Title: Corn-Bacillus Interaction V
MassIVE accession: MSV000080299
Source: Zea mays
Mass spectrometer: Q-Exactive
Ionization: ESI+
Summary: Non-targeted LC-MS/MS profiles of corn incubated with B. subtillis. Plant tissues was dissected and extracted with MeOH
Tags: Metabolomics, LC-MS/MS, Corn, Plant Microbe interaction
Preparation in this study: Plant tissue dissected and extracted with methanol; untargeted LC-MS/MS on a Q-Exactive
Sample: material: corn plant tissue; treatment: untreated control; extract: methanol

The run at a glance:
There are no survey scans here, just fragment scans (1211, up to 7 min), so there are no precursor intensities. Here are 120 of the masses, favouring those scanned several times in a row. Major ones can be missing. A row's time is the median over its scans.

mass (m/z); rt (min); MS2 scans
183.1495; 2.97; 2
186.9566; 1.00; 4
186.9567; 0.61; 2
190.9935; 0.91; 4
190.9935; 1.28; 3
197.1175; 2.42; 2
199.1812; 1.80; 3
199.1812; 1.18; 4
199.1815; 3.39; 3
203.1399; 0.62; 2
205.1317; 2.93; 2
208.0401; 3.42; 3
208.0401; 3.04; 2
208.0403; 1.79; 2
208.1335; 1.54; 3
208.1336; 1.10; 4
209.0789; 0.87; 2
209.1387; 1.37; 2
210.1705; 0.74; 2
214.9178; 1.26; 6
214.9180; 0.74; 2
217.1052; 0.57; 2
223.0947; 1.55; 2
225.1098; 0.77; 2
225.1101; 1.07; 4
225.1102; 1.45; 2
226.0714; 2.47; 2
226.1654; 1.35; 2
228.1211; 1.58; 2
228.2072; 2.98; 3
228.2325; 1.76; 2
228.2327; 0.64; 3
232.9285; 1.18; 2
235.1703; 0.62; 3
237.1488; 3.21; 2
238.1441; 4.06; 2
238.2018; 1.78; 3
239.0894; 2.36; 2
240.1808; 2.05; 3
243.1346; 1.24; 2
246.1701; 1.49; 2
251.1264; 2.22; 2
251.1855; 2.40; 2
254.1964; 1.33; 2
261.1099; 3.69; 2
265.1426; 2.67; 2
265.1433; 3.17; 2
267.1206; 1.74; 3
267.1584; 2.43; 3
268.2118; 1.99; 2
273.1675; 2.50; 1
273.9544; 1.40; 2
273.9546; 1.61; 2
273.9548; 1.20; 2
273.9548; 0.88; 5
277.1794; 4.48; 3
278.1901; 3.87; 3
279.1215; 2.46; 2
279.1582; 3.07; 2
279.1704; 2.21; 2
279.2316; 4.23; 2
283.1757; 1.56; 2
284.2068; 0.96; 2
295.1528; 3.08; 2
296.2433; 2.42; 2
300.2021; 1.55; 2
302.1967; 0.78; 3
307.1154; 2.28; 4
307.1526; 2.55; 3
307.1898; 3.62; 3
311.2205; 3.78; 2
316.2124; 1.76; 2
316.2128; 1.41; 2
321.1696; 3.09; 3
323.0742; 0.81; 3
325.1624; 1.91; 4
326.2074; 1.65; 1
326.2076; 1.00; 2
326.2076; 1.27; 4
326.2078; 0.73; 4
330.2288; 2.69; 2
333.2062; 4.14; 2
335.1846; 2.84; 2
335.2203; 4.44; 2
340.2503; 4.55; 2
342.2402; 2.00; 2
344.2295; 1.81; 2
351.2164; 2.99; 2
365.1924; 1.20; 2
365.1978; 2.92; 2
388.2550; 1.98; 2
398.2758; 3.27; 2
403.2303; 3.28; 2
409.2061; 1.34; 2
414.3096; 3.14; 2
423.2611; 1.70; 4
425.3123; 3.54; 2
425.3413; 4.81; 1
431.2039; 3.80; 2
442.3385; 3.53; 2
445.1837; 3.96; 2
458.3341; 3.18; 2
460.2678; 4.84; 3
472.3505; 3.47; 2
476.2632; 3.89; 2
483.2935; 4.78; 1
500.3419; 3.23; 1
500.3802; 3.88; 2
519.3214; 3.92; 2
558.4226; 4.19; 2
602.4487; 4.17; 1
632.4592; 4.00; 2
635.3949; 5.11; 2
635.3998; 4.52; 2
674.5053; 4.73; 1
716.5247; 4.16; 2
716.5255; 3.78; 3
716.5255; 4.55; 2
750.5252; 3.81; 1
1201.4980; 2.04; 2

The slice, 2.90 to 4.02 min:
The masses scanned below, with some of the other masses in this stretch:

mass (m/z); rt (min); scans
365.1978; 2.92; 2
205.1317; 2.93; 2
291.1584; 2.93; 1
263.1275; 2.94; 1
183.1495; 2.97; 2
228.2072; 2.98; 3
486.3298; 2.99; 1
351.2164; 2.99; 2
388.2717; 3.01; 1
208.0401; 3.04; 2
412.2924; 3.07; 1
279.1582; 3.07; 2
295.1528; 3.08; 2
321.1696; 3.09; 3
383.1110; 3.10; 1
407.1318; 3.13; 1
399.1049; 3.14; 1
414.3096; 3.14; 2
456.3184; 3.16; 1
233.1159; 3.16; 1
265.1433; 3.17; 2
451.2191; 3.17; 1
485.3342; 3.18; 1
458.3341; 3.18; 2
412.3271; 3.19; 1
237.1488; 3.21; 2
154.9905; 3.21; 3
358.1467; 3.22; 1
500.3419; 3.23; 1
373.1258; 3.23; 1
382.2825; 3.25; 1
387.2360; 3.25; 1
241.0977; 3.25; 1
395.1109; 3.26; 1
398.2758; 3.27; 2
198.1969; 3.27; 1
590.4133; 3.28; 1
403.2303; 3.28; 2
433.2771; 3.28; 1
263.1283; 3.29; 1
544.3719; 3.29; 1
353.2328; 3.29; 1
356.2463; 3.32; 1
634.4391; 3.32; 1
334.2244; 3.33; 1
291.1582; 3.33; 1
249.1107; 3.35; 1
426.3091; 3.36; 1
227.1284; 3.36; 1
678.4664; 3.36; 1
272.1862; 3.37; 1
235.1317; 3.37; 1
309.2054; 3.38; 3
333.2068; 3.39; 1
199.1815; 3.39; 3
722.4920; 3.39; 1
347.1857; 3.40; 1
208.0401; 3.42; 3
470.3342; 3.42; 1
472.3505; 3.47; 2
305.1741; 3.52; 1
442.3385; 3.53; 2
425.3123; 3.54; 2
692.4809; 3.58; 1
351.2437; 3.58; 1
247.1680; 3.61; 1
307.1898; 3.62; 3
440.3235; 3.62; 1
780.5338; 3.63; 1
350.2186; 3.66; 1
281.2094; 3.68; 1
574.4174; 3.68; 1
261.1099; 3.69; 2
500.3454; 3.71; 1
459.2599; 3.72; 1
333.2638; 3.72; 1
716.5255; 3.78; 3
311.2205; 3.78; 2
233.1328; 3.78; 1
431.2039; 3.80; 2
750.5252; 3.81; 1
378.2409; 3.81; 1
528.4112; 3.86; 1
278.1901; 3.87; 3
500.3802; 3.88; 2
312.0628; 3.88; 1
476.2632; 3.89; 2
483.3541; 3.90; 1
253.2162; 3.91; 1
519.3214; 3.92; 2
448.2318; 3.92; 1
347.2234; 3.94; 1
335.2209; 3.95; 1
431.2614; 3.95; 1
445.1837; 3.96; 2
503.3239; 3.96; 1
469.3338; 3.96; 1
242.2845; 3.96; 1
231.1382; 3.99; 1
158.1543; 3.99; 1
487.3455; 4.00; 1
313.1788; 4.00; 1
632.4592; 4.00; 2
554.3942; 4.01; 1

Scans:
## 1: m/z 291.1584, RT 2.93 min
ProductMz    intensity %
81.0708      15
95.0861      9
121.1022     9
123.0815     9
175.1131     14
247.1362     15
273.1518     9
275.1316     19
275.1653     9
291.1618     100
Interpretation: Low-mass fragments fit 95.0861 C7H11+.

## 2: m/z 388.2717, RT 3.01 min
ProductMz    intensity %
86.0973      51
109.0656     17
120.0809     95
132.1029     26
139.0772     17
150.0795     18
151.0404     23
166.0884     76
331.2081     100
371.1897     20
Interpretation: Low-mass fragments fit 120.0809 C8H10N+, 109.0656 C7H9O+.

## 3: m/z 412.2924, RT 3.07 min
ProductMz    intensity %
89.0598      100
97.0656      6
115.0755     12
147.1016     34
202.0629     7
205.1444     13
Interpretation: Ranked ion formulas (unconfirmed): C19H42NO8+, score 0.10. Low-mass fragments fit 147.1016 C7H15O3+, 115.0755 C6H11O2+, 97.0656 C6H9O+, 89.0598 C4H9O2+.

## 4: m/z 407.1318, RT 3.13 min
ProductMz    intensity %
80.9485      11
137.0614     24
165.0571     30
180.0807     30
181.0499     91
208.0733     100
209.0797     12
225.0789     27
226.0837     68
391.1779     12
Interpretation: C18H24NaO9+; most likely C18H24O9 as [M+Na]+. No structure assigned. Another ion of the same compound would help confirm this. Estimated probability 0.70.
Peak assignments:
- 181.0499 C9H9O4+
- 208.0733 C11H12O4+•
- 226.0837 C11H14O5+•

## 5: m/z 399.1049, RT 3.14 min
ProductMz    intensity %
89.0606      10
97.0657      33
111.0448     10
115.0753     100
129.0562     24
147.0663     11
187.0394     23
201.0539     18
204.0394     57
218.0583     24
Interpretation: Low-mass fragments fit 115.0753 C6H11O2+, 111.0448 C6H7O2+.

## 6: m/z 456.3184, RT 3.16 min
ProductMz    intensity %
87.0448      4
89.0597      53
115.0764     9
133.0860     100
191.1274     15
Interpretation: Ion formula probably C21H46NO9+. Estimated probability 0.65.
Peak assignments:
- 87.0448 C4H7O2+
- 89.0597 C4H9O2+
- 133.0860 C6H13O3+
- 191.1274 C9H19O4+

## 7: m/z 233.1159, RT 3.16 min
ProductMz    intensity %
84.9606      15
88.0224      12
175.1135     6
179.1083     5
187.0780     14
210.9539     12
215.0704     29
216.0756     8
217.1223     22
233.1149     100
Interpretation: Ion formula probably C12H18NaO3+. A better scan would help confirm this.

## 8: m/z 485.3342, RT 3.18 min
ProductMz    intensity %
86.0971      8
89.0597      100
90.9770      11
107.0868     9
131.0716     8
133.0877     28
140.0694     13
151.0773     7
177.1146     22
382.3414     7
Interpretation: Ion formula probably C23H49O10+. Another ion of the same compound would help confirm this. Estimated probability 0.72.
Peak assignments:
- 89.0597 C4H9O2+

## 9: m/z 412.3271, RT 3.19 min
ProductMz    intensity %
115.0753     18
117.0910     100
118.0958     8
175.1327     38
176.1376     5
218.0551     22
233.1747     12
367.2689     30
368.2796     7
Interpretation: Ion formula probably C20H46NO7+. Estimated probability 0.59.
Peak assignments:
- 115.0753 C6H11O2+
- 117.0910 C6H13O2+
- 175.1327 C9H19O3+
- 367.2689 C18H39O7+ (C2H7N lost)
Candidates for C20H42O7 [M+NH4]+, with the chance of each:
- CCOCC(C)OCC(C)OCC(C)OCC(C)OCC(C)OCC(C)O: 32%
- CCOC(C)COC(C)COC(C)COC(C)COC(C)COC(C)CO: 15%
- none of these: 53%

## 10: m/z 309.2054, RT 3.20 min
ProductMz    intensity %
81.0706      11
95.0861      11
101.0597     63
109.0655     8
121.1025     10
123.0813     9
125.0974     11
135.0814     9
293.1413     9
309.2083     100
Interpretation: Ranked ion formulas (unconfirmed): C18H29O4+, score 0.67. Under C18H29O4+: fragment formulas: 135.0814 C9H11O+, 123.0813 C8H11O+, 109.0655 C7H9O+, 101.0597 C5H9O2+, 95.0861 C7H11+, 81.0706 C6H9+.

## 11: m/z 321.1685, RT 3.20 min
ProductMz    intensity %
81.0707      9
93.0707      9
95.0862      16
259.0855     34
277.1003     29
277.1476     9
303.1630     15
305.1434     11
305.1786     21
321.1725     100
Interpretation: Low-mass fragments fit 95.0862 C7H11+.

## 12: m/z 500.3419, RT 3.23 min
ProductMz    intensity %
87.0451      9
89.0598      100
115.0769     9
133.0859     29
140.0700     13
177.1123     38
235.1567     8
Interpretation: Ranked ion formulas (unconfirmed): C23H50NO10+, score 0.12. Low-mass fragments fit 133.0859 C6H13O3+, 89.0598 C4H9O2+.

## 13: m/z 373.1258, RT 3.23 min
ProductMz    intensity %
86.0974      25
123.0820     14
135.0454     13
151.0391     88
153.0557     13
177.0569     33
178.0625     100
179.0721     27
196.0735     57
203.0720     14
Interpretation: No annotation.

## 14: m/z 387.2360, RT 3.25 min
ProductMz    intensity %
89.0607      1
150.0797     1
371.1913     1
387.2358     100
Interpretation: The ion is C18H36NaO7+. Another ion of the same compound would help confirm this.

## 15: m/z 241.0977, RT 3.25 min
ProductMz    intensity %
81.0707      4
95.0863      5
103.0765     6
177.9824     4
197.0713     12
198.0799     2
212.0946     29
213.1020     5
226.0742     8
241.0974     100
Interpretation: Ranked ion formulas (unconfirmed): C14H13N2O2+, score 0.96. If right, neutral C14H12N2O2, [M+H]+. Under C14H13N2O2+: assigned product ions: 213.1020 C13H13N2O+, 197.0713 C12H9N2O+, 81.0707 C6H9+. Precursor loses CO to 213.1020.

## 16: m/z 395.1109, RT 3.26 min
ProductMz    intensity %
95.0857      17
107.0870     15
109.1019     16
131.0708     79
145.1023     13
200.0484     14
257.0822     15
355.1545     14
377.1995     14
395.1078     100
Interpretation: Low-mass fragments fit 131.0708 C6H11O3+, 109.1019 C8H13+, 95.0857 C7H11+.

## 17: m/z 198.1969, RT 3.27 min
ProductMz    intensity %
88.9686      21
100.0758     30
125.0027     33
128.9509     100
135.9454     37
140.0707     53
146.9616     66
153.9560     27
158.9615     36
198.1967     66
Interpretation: No confident match or formula.

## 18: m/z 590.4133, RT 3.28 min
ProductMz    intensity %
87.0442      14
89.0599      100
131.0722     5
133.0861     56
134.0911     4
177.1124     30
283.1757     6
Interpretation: C27H60NO12+; most likely C27H56O12 as [M+NH4]+. No structure assigned. Estimated probability 0.77. Class: Organooxygen compounds.
Peak assignments:
- 87.0442 C4H7O2+
- 89.0599 C4H9O2+
- 133.0861 C6H13O3+
- 177.1124 C8H17O4+
- 283.1757 C12H27O7+
Candidates for C27H56O12 [M+NH4]+, with the chance of each:
- CC(CO)OCC(C)OCC(C)OCC(C)OCC(C)OCCOCCOCCOCCOCCOCCO (in silico): 13%
- CCC(C)COCCOCCOCCOCCOCCOCCOCCOCCOCCOCCOCCO: 7%
- CCCCCOCCOCCOCCOCCOCCOCCOCCOCCOCCOCCOCCO: 3%
- none of these: 77%

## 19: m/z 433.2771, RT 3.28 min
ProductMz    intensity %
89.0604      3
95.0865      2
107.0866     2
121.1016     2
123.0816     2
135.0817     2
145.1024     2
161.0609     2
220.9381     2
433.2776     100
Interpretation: The ion is C20H42NaO8+. Another ion of the same compound would help confirm this.

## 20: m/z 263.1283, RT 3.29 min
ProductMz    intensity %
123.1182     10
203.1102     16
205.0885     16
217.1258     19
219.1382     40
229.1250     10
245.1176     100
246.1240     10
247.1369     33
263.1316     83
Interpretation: Precursor loses H2O to 245.1176, CO2 to 219.1382.

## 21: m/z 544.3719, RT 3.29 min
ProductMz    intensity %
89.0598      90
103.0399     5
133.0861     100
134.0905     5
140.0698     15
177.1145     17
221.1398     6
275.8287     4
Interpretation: Low-mass fragments fit 133.0861 C6H13O3+, 89.0598 C4H9O2+.

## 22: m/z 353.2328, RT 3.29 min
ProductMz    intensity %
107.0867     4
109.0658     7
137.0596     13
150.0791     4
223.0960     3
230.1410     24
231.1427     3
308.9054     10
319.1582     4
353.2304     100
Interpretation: Ion formula probably C20H33O5+.

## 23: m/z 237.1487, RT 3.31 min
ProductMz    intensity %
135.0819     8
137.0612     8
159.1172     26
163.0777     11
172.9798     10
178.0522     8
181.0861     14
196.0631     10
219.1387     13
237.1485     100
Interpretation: The ion is C14H21O3+. A better scan would help confirm this.

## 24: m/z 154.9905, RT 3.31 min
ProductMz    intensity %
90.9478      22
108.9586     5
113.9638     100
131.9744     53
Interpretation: Likely inorganic or metal-containing ion. Estimated probability 0.80.

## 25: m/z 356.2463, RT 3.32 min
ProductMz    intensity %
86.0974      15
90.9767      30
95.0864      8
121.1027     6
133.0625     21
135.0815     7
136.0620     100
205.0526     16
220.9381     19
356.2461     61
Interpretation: Low-mass fragments fit 136.0620 C5H6N5+.

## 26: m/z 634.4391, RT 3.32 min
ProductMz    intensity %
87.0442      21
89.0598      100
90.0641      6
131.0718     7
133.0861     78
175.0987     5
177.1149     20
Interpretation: Ion formula probably C29H64NO13+. Estimated probability 0.66.
Peak assignments:
- 87.0442 C4H7O2+
- 89.0598 C4H9O2+
- 133.0861 C6H13O3+
- 177.1149 C11H15NO+•
Candidates for C29H60O13 [M+NH4]+, with the chance of each:
- CC(CO)OCC(C)OCC(C)OCC(C)OCC(C)OCCOCCOCCOCCOCCOCCOCCO (in silico): 13%
- CCC(C)COCCOCCOCCOCCOCCOCCOCCOCCOCCOCCOCCOCCO: 4%
- none of these: 83%

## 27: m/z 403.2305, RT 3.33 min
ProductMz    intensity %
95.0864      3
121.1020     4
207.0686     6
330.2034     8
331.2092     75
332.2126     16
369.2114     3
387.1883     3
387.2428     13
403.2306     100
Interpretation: C18H36NaO8+; most likely C18H36O8 as [M+Na]+. No structure assigned. Estimated probability 0.90. Class: Carboxylic acids and derivatives. A better scan would help confirm this.
Peak assignments:
- 95.0864 C7H11+
- 121.1020 C9H13+
- 331.2092 C15H32NaO6+ (C3H4O2 lost)
- 403.2306 C18H36NaO8+ precursor
Candidates for C18H36O8 [M+Na]+, with the chance of each:
- CCC(C)COCCOCCOCCOCCOCCOCCC(=O)O: 32%
- CCCCCOCCOCCOCCOCCOCCOCCC(=O)O: 17%
- CC(O)COC(C)COC(C)COC(C)COC(C)COCCC(=O)O: 4%
- none of these: 47%

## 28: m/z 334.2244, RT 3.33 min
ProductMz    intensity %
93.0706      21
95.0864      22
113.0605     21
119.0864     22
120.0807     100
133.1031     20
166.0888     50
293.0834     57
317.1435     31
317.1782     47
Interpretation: Low-mass fragments fit 120.0807 C8H10N+, 93.0706 C7H9+.

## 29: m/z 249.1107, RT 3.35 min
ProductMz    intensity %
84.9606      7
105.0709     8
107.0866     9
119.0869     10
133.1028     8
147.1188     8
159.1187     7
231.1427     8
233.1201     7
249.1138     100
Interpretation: Not annotated.

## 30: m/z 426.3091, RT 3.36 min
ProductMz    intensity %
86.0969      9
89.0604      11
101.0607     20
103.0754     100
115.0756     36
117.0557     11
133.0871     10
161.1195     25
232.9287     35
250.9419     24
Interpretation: Low-mass fragments fit 115.0756 C6H11O2+, 103.0754 C5H11O2+, 89.0604 C4H9O2+, 86.0969 C5H12N+.

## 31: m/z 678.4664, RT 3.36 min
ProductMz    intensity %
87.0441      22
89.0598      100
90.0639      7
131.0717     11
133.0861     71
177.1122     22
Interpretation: C31H68NO14+; most likely C31H64O14 as [M+NH4]+. No structure assigned. A better scan would help confirm this. Estimated probability 0.86.
Peak assignments:
- 87.0441 C4H7O2+
- 89.0598 C4H9O2+
- 133.0861 C6H13O3+
- 177.1122 C8H17O4+

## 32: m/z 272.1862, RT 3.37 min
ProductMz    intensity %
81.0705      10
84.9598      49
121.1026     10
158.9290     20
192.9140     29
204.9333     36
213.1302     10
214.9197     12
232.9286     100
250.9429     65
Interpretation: Likely inorganic or metal-containing ion. Estimated probability 0.80.

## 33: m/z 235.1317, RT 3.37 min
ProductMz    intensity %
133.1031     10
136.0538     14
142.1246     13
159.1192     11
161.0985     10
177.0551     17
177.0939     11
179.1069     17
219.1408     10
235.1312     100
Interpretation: Ion formula probably C12H20NaO3+. Another ion of the same compound would help confirm this.

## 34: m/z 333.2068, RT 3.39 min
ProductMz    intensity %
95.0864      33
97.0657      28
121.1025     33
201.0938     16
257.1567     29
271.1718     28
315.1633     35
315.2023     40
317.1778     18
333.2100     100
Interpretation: Not annotated.

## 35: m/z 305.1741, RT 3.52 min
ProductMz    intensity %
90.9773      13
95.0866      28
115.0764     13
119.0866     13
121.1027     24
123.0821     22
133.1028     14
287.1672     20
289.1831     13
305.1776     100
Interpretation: No confident match or formula.

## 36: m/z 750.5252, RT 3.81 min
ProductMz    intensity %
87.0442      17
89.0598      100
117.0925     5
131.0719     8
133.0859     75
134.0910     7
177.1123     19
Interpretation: Low-mass fragments fit 133.0859 C6H13O3+, 89.0598 C4H9O2+, 87.0442 C4H7O2+.

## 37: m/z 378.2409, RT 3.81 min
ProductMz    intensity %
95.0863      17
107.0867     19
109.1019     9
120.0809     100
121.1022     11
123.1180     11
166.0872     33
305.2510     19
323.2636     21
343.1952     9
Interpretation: Low-mass fragments fit 120.0809 C8H10N+, 109.1019 C8H13+, 95.0863 C7H11+.

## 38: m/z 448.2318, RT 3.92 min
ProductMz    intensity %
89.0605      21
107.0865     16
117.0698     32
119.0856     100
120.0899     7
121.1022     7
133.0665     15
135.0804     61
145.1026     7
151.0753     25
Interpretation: Ion formula probably C24H34NO7+. Estimated probability 0.68.
Peak assignments:
- 107.0865 C8H11+
- 117.0698 C9H9+
- 119.0856 C9H11+
- 121.1022 C9H13+
- 135.0804 C9H11O+
- 151.0753 C9H11O2+

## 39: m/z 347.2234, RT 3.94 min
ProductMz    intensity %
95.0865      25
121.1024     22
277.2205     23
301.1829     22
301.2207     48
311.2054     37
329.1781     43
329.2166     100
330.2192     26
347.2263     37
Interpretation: No annotation.

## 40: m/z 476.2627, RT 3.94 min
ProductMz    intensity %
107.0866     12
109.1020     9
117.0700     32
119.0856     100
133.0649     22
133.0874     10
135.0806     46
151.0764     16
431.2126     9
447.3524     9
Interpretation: Low-mass fragments fit 135.0806 C9H11O+, 119.0856 C9H11+, 117.0700 C9H9+.

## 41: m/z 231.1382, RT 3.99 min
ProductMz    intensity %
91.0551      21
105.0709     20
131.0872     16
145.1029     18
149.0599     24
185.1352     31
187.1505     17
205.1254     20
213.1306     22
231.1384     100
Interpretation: The ion is C15H19O2+.

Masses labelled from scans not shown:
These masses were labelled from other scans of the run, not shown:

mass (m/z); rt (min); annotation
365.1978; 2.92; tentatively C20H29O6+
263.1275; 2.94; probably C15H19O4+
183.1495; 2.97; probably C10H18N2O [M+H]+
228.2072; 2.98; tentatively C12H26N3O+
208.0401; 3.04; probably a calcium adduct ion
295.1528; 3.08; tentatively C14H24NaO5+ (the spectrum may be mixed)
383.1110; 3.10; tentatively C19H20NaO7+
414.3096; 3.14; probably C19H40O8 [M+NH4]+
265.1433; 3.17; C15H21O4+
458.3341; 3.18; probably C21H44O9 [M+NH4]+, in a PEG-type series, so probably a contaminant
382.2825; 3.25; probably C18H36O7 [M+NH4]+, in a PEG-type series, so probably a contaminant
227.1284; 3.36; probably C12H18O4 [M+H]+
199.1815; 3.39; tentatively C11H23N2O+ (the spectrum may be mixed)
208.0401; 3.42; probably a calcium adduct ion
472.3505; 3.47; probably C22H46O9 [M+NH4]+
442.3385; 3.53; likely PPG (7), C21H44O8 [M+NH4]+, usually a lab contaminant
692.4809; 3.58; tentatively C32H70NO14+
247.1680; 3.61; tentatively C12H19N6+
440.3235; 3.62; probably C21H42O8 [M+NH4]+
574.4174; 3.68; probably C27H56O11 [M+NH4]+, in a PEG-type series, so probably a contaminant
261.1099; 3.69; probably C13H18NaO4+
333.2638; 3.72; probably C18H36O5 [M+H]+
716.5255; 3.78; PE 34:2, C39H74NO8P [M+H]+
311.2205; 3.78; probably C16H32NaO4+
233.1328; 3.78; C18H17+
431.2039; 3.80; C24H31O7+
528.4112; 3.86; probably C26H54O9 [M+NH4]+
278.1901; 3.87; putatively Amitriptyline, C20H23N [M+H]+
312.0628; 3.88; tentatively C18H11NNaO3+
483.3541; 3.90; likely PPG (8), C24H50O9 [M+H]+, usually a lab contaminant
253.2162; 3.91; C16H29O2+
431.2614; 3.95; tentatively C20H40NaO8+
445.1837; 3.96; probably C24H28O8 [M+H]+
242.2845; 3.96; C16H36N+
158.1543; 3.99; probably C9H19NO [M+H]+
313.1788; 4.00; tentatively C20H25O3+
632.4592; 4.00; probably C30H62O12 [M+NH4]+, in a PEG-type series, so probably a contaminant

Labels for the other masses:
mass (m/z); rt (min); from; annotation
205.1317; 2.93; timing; probably [M+Na]+ of the molecule that gives 183.1495 (C10H18N2O)
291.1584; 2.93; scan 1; unknown
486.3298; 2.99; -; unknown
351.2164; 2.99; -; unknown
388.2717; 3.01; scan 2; unknown
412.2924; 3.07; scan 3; unknown
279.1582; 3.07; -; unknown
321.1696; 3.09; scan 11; unknown
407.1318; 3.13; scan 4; probably C18H24O9 [M+Na]+
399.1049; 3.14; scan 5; unknown
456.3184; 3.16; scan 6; tentatively C21H46NO9+
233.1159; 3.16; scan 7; tentatively C12H18NaO3+
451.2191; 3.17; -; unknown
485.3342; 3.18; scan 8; tentatively C23H49O10+
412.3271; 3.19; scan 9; tentatively C20H46NO7+
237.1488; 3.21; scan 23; probably C14H21O3+
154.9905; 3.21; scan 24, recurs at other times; probably an inorganic or metal-containing ion (perhaps background, or a peak's tail)
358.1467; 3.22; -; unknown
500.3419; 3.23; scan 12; unknown
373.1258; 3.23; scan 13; unknown
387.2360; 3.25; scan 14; probably C18H36NaO7+
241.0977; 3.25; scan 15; unknown
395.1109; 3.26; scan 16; unknown
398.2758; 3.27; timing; probably [M+NH4]+ of the molecule that gives 403.2303 (C18H36O8)
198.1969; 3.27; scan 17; unknown
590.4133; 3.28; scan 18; probably C27H56O12 [M+NH4]+, in a PEG-type series, so probably a contaminant
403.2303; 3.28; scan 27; probably C18H36O8 [M+Na]+
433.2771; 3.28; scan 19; probably C20H42NaO8+
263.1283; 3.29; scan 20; unknown
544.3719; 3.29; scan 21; unknown
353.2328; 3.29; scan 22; tentatively C20H33O5+
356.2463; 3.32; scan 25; unknown
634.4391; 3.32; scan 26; tentatively C29H64NO13+, in a PEG-type series, so probably a contaminant
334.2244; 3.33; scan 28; unknown
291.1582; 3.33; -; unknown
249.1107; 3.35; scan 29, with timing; probably [M+Na]+ of the molecule that gives 227.1284 (C12H18O4)
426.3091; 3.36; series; likely a PEG-type polymer or detergent, in a series with steps of C2H4O
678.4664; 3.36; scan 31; probably C31H64O14 [M+NH4]+, in a PEG-type series, so probably a contaminant
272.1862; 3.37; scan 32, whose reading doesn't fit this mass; unknown
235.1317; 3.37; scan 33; tentatively C12H20NaO3+
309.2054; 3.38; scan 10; unknown
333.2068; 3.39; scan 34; unknown
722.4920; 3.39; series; likely a PEG-type polymer or detergent, in a series with steps of C2H4O
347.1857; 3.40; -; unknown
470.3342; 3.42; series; likely a PEG-type polymer or detergent, in a series with steps of C2H4O
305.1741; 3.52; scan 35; unknown
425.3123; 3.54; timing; probably [M+H]+ of the molecule that gives 442.3385 (likely PPG (7)), usually a lab contaminant
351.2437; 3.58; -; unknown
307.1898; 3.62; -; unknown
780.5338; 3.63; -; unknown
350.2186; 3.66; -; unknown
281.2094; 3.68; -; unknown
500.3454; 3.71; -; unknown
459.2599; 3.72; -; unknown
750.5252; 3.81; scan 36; unknown
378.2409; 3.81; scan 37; unknown
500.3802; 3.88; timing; probably [M+NH4]+ of the molecule that gives 483.3541 (likely PPG (8)), usually a lab contaminant
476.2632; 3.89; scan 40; unknown
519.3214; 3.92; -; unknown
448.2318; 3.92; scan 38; tentatively C24H34NO7+
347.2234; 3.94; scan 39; unknown
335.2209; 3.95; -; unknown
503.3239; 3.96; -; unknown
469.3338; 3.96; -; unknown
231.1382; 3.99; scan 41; probably C15H19O2+
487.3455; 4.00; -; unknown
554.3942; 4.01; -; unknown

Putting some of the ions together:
- At 2.97 min, 2 masses probably come from one molecule, C10H18N2O: 183.1495 [M+H]+ and 205.1317 [M+Na]+.
- At 3.28 min, 2 masses probably come from one molecule, C18H36O8: 403.2303 [M+Na]+ and 398.2758 [M+NH4]+.
- At 3.36 min, 2 masses probably come from one molecule, C12H18O4: 227.1284 [M+H]+ and 249.1107 [M+Na]+.
- At 3.53 min, 2 masses probably come from one molecule, likely PPG (7) (C21H44O8), usually a lab contaminant: 442.3385 [M+NH4]+ and 425.3123 [M+H]+.
- At 3.90 min, 2 masses probably come from one molecule, likely PPG (8) (C24H50O9), usually a lab contaminant: 483.3541 [M+H]+ and 500.3802 [M+NH4]+.